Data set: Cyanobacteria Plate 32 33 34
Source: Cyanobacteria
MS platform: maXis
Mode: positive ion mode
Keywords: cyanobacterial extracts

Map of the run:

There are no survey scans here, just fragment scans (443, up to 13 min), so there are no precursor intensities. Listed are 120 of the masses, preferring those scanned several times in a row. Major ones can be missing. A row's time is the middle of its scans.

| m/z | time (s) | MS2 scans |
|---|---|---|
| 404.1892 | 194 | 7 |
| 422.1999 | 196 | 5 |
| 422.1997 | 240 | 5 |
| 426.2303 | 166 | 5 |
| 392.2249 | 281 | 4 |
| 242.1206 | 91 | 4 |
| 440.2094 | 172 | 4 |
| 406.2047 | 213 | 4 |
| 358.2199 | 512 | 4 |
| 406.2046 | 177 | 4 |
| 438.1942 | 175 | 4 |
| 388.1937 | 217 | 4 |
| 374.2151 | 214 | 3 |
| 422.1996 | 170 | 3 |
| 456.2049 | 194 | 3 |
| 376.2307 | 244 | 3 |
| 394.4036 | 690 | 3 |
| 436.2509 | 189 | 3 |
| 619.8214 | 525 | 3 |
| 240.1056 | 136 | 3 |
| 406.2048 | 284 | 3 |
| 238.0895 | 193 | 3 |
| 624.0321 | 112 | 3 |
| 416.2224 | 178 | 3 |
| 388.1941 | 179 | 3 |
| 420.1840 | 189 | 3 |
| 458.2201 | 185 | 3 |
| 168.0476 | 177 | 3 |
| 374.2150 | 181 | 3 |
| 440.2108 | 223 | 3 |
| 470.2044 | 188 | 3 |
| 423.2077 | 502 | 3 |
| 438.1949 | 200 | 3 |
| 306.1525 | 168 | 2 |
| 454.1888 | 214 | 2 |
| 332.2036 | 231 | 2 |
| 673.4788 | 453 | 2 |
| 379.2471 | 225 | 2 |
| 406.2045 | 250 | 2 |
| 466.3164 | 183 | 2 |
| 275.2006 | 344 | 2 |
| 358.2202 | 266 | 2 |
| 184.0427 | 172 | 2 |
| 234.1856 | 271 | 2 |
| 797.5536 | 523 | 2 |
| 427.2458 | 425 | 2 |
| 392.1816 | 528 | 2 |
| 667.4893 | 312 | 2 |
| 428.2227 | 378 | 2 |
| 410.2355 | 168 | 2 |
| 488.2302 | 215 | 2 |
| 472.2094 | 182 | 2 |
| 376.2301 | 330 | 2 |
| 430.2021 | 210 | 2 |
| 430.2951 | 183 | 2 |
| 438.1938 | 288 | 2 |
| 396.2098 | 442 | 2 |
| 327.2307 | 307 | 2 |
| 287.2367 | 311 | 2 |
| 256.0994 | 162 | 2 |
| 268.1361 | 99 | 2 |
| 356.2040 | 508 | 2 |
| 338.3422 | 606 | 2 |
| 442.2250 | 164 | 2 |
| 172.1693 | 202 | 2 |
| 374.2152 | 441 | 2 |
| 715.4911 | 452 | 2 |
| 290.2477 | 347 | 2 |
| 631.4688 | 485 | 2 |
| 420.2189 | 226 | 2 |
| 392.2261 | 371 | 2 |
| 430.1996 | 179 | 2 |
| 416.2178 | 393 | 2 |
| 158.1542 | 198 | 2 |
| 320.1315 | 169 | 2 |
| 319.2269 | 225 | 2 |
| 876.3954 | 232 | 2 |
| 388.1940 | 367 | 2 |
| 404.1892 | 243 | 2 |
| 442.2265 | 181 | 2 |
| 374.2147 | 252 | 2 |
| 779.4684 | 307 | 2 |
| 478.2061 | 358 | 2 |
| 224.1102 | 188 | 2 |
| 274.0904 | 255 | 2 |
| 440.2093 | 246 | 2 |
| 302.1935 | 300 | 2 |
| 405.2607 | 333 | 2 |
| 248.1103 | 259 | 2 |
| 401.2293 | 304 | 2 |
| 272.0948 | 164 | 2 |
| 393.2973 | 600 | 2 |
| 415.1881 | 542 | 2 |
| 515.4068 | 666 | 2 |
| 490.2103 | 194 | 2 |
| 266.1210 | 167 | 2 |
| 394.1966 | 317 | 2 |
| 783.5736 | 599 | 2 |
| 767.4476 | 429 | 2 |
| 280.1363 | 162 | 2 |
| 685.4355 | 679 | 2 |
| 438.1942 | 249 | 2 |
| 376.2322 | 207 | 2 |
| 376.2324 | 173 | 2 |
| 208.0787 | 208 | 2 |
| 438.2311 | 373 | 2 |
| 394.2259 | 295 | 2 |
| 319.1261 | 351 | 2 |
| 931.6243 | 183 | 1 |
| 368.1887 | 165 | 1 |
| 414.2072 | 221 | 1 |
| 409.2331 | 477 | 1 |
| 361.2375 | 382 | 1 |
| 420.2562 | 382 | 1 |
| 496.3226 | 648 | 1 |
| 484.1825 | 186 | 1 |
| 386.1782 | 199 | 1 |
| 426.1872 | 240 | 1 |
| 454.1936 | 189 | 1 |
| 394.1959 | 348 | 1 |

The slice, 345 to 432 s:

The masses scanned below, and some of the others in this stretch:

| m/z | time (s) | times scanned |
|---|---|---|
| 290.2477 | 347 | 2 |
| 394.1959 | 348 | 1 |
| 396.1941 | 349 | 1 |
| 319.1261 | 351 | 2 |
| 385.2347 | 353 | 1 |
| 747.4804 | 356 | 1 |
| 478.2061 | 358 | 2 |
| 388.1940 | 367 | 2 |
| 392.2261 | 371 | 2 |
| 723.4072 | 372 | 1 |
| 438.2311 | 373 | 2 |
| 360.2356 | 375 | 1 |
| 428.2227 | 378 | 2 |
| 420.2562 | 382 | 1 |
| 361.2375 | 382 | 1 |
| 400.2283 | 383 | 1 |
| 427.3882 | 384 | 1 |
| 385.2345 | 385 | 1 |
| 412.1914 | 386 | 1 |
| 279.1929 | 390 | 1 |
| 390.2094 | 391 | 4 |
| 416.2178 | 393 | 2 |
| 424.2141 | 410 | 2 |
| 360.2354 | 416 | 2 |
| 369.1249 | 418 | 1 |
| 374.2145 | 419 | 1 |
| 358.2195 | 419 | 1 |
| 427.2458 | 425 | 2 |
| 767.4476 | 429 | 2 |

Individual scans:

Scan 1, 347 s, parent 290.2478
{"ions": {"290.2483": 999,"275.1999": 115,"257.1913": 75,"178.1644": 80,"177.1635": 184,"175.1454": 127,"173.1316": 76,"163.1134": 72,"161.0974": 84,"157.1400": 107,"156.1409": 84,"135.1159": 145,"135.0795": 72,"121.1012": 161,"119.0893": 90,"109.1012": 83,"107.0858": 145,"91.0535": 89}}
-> Ion formula C19H32NO+; adduct and structure open.
Peak formulas, by exact mass: 91.0535 C7H7+ loss of C12H25NO; 107.0858 C8H11+ loss of C11H21NO; 109.1012 C8H13+ loss of C11H19NO; 121.1012 C9H13+ loss of C10H19NO; 135.0795 C9H11O+ loss of C10H21N; 135.1159 C10H15+ loss of C9H17NO; 173.1316 C13H17+ loss of C6H15NO; 177.1635 C13H21+ loss of C6H11NO; 290.2483 C19H32NO+ (precursor)

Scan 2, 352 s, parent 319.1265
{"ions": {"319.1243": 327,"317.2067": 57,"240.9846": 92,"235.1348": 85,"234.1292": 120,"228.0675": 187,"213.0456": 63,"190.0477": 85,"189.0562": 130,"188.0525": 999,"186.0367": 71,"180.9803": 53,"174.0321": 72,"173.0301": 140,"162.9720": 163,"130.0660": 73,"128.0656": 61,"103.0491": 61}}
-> Tentative formulas, best first: C20H19N2S+, score 0.41. Low-mass fragments fit 130.0660 C9H8N+, 103.0491 C3H7N2O2+.

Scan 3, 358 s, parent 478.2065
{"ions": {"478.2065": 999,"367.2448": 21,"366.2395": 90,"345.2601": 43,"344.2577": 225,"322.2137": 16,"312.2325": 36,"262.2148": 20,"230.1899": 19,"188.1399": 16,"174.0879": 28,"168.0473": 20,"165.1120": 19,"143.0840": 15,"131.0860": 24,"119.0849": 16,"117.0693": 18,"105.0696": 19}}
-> Low-mass fragments fit 131.0860 C10H11+, 119.0849 C9H11+, 117.0693 C9H9+, 105.0696 C8H9+.

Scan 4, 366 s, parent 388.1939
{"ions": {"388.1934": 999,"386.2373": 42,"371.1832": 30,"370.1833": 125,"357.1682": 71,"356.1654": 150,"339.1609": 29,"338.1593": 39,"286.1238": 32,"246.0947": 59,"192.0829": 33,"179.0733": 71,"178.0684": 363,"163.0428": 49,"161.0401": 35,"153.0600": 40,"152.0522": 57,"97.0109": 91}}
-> Ion formula probably C22H30NO3S+.
Peak formulas, by exact mass: 97.0109 C5H5S+; 163.0428 C6H11O3S+; 192.0829 C11H14NS+ loss of C11H16O3; 246.0947 C14H16NOS+ loss of C8H14O2; 338.1593 C21H24NOS+; 356.1654 C21H26NO2S+ loss of CH4O; 370.1833 C22H28NO2S+ loss of H2O; 388.1934 C22H30NO3S+ (precursor)

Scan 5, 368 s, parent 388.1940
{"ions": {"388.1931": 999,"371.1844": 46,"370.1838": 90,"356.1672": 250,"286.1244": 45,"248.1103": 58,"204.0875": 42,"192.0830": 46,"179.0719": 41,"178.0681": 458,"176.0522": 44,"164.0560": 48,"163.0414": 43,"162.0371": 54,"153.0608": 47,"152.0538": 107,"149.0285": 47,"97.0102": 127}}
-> Ion formula probably C22H30NO3S+.
Peak formulas, by exact mass: 97.0102 C5H5S+; 149.0285 C8H7NS+•; 162.0371 C9H8NS+; 176.0522 C10H10NS+; 192.0830 C11H14NS+ loss of C11H16O3; 248.1103 C14H18NOS+ loss of C8H12O2; 286.1244 C17H20NOS+ loss of C5H10O2; 356.1672 C21H26NO2S+ loss of CH4O; 370.1838 C22H28NO2S+ loss of H2O; 388.1931 C22H30NO3S+ (precursor)

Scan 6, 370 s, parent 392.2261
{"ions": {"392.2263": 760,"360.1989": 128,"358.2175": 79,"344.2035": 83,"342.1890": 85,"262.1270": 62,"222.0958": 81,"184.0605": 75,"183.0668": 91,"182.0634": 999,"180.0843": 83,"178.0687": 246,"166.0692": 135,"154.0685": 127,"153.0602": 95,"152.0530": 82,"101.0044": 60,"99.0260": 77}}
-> Ion formula probably C22H34NO3S+.
Peak formulas, by exact mass: 99.0260 C5H7S+; 101.0044 C4H5OS+; 154.0685 C8H12NS+; 180.0843 C10H14NS+; 182.0634 C9H12NOS+; 222.0958 C12H16NOS+ loss of C10H18O2; 262.1270 C15H20NOS+ loss of C7H14O2; 342.1890 C21H28NOS+; 344.2035 C21H30NOS+ loss of CH4O2; 360.1989 C21H30NO2S+ loss of CH4O; 392.2263 C22H34NO3S+ (precursor)

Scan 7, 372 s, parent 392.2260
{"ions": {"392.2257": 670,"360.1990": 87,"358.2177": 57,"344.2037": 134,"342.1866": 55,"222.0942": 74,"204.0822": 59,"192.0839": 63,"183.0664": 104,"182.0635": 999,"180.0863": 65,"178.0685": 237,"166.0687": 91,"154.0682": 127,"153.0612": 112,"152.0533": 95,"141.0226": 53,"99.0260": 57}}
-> Ion formula probably C22H34NO3S+.
Peak formulas, by exact mass: 99.0260 C5H7S+; 154.0682 C8H12NS+; 182.0635 C9H12NOS+; 192.0839 C11H14NS+; 222.0942 C12H16NOS+ loss of C10H18O2; 342.1866 C21H28NOS+; 344.2037 C21H30NOS+ loss of CH4O2; 360.1990 C21H30NO2S+ loss of CH4O; 392.2257 C22H34NO3S+ (precursor)

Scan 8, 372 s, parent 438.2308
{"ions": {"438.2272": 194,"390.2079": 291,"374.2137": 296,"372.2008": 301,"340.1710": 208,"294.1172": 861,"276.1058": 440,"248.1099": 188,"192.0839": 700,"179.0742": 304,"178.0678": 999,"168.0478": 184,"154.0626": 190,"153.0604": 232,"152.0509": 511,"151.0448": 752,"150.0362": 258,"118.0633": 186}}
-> Tentative formulas, best first: C23H36NO5S+, score 0.53. The first would be C23H35NO5S as [M+H]+. Assuming C23H36NO5S+: assigned ions: 390.2079 C22H32NO3S+, 374.2137 C22H32NO2S+, 372.2008 C22H30NO2S+, 340.1710 C21H26NOS+, 294.1172 C15H20NO3S+, 276.1058 C15H18NO2S+, 248.1099 C14H18NOS+, 192.0839 C11H14NS+, 179.0742 C7H15O3S+, 168.0478 C8H10NOS+, 150.0362 C8H8NS+. Neutral losses: CH2O2 + H2O to 374.2137.

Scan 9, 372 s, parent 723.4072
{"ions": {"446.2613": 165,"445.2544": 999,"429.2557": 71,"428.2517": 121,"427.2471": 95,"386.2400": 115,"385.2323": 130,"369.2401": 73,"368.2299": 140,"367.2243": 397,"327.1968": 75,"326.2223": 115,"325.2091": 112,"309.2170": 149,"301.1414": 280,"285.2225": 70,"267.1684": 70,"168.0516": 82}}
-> Ion formula probably C40H60NaO10+.
Peak formulas, by exact mass: 285.2225 C20H29O+; 309.2170 C20H30NaO+; 327.1968 C21H27O3+; 385.2323 C22H34NaO4+; 386.2400 C22H35NaO4+•; 428.2517 C24H37NaO5+•; 445.2544 C24H38NaO6+; 446.2613 C24H39NaO6+•

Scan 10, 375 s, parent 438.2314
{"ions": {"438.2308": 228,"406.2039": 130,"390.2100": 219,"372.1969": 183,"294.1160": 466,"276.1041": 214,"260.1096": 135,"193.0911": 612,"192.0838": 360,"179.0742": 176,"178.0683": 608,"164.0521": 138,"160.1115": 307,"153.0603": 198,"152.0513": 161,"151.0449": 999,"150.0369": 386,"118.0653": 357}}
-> Tentative formulas, best first: C23H36NO5S+, score 0.50. The first would be C23H35NO5S as [M+H]+. Assuming C23H36NO5S+: peaks explained: 406.2039 C22H32NO4S+, 390.2100 C22H32NO3S+, 294.1160 C15H20NO3S+, 276.1041 C15H18NO2S+, 260.1096 C15H18NOS+, 192.0838 C11H14NS+, 164.0521 C9H10NS+, 160.1115 C11H14N+, 150.0369 C8H8NS+, 118.0653 C8H8N+. Neutral losses: CH4O to 406.2039.

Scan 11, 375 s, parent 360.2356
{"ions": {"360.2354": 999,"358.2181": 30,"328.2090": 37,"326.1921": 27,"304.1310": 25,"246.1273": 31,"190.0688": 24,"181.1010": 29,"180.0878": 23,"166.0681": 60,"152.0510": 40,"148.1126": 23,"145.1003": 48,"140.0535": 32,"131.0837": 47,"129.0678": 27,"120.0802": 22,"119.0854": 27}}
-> Ion formula probably C22H34NOS+.
Chance of each structure for C22H33NOS [M+H]+: Curacin D, C=CCC(CCC=CC=CCCC=CC1CSC(C2CC2C)=N1)OC, p=37%; C=CCC(CCC(C)=CC=CCCC=CC1CSC(C2CC2)=N1)OC, p=11%; C=CCC(O)CCC(C)=CC=CCCC=CC1CSC(C2CC2C)=N1, p=3%; something else, p=49%
Peak formulas, by exact mass: 119.0854 C9H11+; 120.0802 C8H10N+; 145.1003 C11H13+; 148.1126 C10H14N+; 181.1010 C14H13+; 190.0688 C11H12NS+ loss of C11H22O; 326.1921 C21H28NS+; 328.2090 C21H30NS+ loss of CH4O; 360.2354 C22H34NOS+ (precursor)

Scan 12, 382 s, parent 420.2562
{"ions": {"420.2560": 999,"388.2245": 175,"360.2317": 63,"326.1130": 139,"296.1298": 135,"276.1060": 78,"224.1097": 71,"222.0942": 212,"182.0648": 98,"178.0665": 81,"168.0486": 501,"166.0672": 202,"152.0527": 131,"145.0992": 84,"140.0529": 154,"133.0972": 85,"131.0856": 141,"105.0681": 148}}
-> Ion formula probably C24H38NO3S+.
Peak formulas, by exact mass: 131.0856 C10H11+; 168.0486 C8H10NOS+; 222.0942 C12H16NOS+ loss of C12H22O2; 224.1097 C12H18NOS+ loss of C12H20O2; 276.1060 C15H18NO2S+ loss of C9H20O; 296.1298 C15H22NO3S+ loss of C9H16; 420.2560 C24H38NO3S+ (precursor)

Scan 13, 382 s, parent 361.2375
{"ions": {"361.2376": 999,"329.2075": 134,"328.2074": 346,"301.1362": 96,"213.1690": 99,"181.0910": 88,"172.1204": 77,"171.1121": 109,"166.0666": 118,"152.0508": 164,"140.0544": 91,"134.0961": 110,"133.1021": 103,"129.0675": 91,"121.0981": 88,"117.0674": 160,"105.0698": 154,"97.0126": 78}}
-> Ion formula probably C22H33O4+.

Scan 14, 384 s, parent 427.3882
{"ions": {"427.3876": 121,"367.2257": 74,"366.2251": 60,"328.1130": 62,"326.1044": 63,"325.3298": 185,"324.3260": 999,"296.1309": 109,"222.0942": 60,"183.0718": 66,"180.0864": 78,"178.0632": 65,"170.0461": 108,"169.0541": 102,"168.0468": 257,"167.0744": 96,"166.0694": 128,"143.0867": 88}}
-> [M+H]+ of C25H50N2O3; a weak lead is carboxymethyl-dimethyl-[3-(octadecanoylamino)propyl]azanium, CCCCCCCCCCCCCCCCCC(=O)NCCC[N+](C)(C)CC(=O)[O-] or something close to it. A better scan would help confirm this.
Peak formulas, by exact mass: 324.3260 C21H42NO+ loss of C4H9NO2; 427.3876 C25H51N2O3+ (precursor)

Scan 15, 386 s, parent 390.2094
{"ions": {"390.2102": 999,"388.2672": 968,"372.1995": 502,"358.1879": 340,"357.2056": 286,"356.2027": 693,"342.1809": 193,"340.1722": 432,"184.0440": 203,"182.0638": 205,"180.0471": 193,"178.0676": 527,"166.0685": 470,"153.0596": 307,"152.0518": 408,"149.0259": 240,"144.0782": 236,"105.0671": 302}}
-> Neutral losses: H2O to 372.1995.

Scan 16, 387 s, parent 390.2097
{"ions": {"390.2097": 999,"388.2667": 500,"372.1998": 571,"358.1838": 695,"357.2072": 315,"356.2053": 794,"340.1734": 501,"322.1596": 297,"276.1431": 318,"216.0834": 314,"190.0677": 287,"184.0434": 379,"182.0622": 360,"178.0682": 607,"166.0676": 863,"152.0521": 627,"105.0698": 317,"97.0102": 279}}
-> Tentative formulas, best first: C22H32NO3S+, score 0.80. The first would be C22H31NO3S as [M+H]+. Assuming C22H32NO3S+: assigned product ions: 372.1998 C22H30NO2S+, 358.1838 C21H28NO2S+, 340.1734 C21H26NOS+, 276.1431 C16H22NOS+, 216.0834 C13H14NS+, 190.0677 C11H12NS+, 184.0434 C8H10NO2S+, 182.0622 C9H12NOS+, 105.0698 C8H9+, 97.0102 C5H5S+. Neutral losses: H2O to 372.1998, CH4O to 358.1838.

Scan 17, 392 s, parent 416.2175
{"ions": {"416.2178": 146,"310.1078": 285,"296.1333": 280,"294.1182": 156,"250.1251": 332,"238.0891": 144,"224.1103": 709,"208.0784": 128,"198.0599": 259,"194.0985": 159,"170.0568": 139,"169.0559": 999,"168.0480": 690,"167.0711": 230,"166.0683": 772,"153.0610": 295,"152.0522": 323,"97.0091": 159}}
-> Not annotated.

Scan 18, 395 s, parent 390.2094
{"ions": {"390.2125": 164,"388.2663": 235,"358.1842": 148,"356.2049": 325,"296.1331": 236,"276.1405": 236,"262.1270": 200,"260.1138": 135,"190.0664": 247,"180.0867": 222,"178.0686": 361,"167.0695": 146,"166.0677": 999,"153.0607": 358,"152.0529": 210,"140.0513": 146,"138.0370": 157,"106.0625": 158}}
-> Tentative formulas, best first: C22H32NO3S+, score 0.19. Neutral losses: CH4O to 358.1842.

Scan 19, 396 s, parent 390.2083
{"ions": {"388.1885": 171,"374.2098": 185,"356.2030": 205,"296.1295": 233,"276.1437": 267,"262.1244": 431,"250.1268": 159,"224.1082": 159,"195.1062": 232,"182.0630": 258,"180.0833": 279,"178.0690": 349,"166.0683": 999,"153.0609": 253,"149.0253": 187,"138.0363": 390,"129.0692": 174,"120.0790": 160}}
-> Low-mass fragments fit 129.0692 C10H9+.

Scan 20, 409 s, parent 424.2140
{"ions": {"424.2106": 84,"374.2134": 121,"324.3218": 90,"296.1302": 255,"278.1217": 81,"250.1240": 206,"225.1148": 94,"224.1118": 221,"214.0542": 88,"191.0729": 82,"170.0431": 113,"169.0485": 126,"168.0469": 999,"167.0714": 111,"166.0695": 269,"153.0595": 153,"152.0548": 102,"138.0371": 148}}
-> Unassigned.

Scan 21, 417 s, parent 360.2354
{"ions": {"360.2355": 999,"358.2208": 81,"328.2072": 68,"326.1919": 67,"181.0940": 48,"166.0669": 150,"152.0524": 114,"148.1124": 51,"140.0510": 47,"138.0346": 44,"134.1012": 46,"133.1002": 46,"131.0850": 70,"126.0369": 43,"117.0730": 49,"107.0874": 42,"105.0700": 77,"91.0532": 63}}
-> Ion formula probably C22H34NOS+.
Chance of each structure for C22H33NOS [M+H]+: Curacin D, C=CCC(CCC=CC=CCCC=CC1CSC(C2CC2C)=N1)OC, p=37%; C=CCC(CCC(C)=CC=CCCC=CC1CSC(C2CC2)=N1)OC, p=10%; C=CCC(O)CCC(C)=CC=CCCC=CC1CSC(C2CC2C)=N1, p=4%; something else, p=49%
Peak formulas, by exact mass: 91.0532 C7H7+; 105.0700 C8H9+; 117.0730 C6H13S+; 126.0369 C6H8NS+; 131.0850 C10H11+; 133.1002 C10H13+; 148.1124 C10H14N+; 326.1919 C21H28NS+; 328.2072 C21H30NS+ loss of CH4O; 360.2355 C22H34NOS+ (precursor)

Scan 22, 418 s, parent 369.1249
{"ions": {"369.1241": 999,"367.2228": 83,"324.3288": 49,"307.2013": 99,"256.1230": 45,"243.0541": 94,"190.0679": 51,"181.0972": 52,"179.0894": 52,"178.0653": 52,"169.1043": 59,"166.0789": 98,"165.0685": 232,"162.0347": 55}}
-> C21H22O4P+; most likely C21H21O4P as [M+H]+. No structure assigned.

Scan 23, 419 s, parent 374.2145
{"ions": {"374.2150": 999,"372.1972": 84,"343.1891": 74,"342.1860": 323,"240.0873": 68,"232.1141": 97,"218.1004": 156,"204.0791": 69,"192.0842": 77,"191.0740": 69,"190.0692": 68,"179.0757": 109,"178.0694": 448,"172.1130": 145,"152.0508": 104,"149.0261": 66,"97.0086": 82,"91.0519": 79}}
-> Tentative formulas, best first: C22H32NO2S+, score 0.15. Neutral losses: CH4O to 342.1860. Low-mass fragments fit 172.1130 C12H14N+.

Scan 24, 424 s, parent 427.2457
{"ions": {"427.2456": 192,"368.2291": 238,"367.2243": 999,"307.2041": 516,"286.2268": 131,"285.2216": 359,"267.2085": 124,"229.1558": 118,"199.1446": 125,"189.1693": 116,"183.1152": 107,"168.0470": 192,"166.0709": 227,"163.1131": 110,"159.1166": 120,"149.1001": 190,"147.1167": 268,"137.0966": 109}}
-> Ion formula probably C24H36NaO5+.
Peak formulas, by exact mass: 137.0966 C9H13O+; 147.1167 C11H15+; 159.1166 C12H15+; 229.1558 C14H22NaO+ loss of C10H14O4; 285.2216 C20H29O+ loss of C4H7NaO4; 367.2243 C22H32NaO3+ loss of C2H4O2; 427.2456 C24H36NaO5+ (precursor)

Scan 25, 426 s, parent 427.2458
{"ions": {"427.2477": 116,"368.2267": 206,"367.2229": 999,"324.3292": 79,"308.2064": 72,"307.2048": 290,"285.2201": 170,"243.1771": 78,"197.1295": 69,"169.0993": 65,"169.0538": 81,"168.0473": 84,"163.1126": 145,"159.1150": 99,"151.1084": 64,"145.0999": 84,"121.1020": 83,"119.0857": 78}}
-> C24H36NaO5+; most likely C24H36O5 as [M+Na]+. No structure assigned.
Peak formulas, by exact mass: 119.0857 C9H11+; 121.1020 C9H13+; 151.1084 C8H16NaO+; 163.1126 C11H15O+; 367.2229 C22H32NaO3+ loss of C2H4O2; 427.2477 C24H36NaO5+ (precursor)

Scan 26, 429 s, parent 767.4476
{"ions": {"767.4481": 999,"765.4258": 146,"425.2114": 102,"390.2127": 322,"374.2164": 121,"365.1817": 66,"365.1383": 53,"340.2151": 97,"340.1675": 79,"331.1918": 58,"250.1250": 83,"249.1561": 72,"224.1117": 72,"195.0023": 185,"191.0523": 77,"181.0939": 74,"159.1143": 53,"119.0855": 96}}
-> Ion formula probably C39H69NaO11P+.
Peak formulas, by exact mass: 119.0855 C9H11+; 191.0523 C5H12NaO6+; 195.0023 C3H9NaO6P+; 331.1918 C20H27O4+; 340.1675 C21H24O4+•; 425.2114 C22H34O6P+; 767.4481 C39H69NaO11P+ (precursor)

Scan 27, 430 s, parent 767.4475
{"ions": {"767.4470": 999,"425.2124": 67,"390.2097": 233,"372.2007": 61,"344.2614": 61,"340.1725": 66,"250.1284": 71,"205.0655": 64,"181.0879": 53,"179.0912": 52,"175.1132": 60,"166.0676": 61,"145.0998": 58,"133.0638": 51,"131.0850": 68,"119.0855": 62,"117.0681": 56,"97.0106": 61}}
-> Low-mass fragments fit 131.0850 C10H11+, 119.0855 C9H11+.

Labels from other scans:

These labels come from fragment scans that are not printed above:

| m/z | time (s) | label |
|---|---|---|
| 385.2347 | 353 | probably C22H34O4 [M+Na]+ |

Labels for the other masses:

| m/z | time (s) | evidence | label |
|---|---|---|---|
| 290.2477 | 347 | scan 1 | C19H32NO+ |
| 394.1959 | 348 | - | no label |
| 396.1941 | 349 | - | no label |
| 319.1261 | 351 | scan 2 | no label |
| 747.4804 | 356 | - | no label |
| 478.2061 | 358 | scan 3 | no label |
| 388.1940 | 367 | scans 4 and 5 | tentatively C22H30NO3S+ |
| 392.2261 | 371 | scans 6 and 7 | tentatively C22H34NO3S+ |
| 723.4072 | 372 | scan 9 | tentatively C40H60NaO10+ |
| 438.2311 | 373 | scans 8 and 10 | no label |
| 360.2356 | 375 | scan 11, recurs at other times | tentatively C22H34NOS+ (perhaps background, or a peak's tail) |
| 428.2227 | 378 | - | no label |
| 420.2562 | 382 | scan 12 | tentatively C24H38NO3S+ |
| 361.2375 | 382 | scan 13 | tentatively C22H33O4+ |
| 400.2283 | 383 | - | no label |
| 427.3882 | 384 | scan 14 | tentatively carboxymethyl-dimethyl-[3-(octadecanoylamino)propyl]azanium or an isomer, C25H50N2O3 [M+H]+, usually a lab contaminant |
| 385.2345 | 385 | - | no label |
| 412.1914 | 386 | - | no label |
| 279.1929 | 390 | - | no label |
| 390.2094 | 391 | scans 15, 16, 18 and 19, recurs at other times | no label (perhaps background, or a peak's tail) |
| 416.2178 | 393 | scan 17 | no label |
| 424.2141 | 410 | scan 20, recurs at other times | no label (perhaps background, or a peak's tail) |
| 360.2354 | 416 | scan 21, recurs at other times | tentatively C22H34NOS+ (perhaps background, or a peak's tail) |
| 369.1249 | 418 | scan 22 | probably C21H21O4P [M+H]+ |
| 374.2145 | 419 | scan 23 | no label |
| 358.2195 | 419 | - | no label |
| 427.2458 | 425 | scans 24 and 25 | probably C24H36O5 [M+Na]+ |
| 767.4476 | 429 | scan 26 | tentatively C39H69NaO11P+ |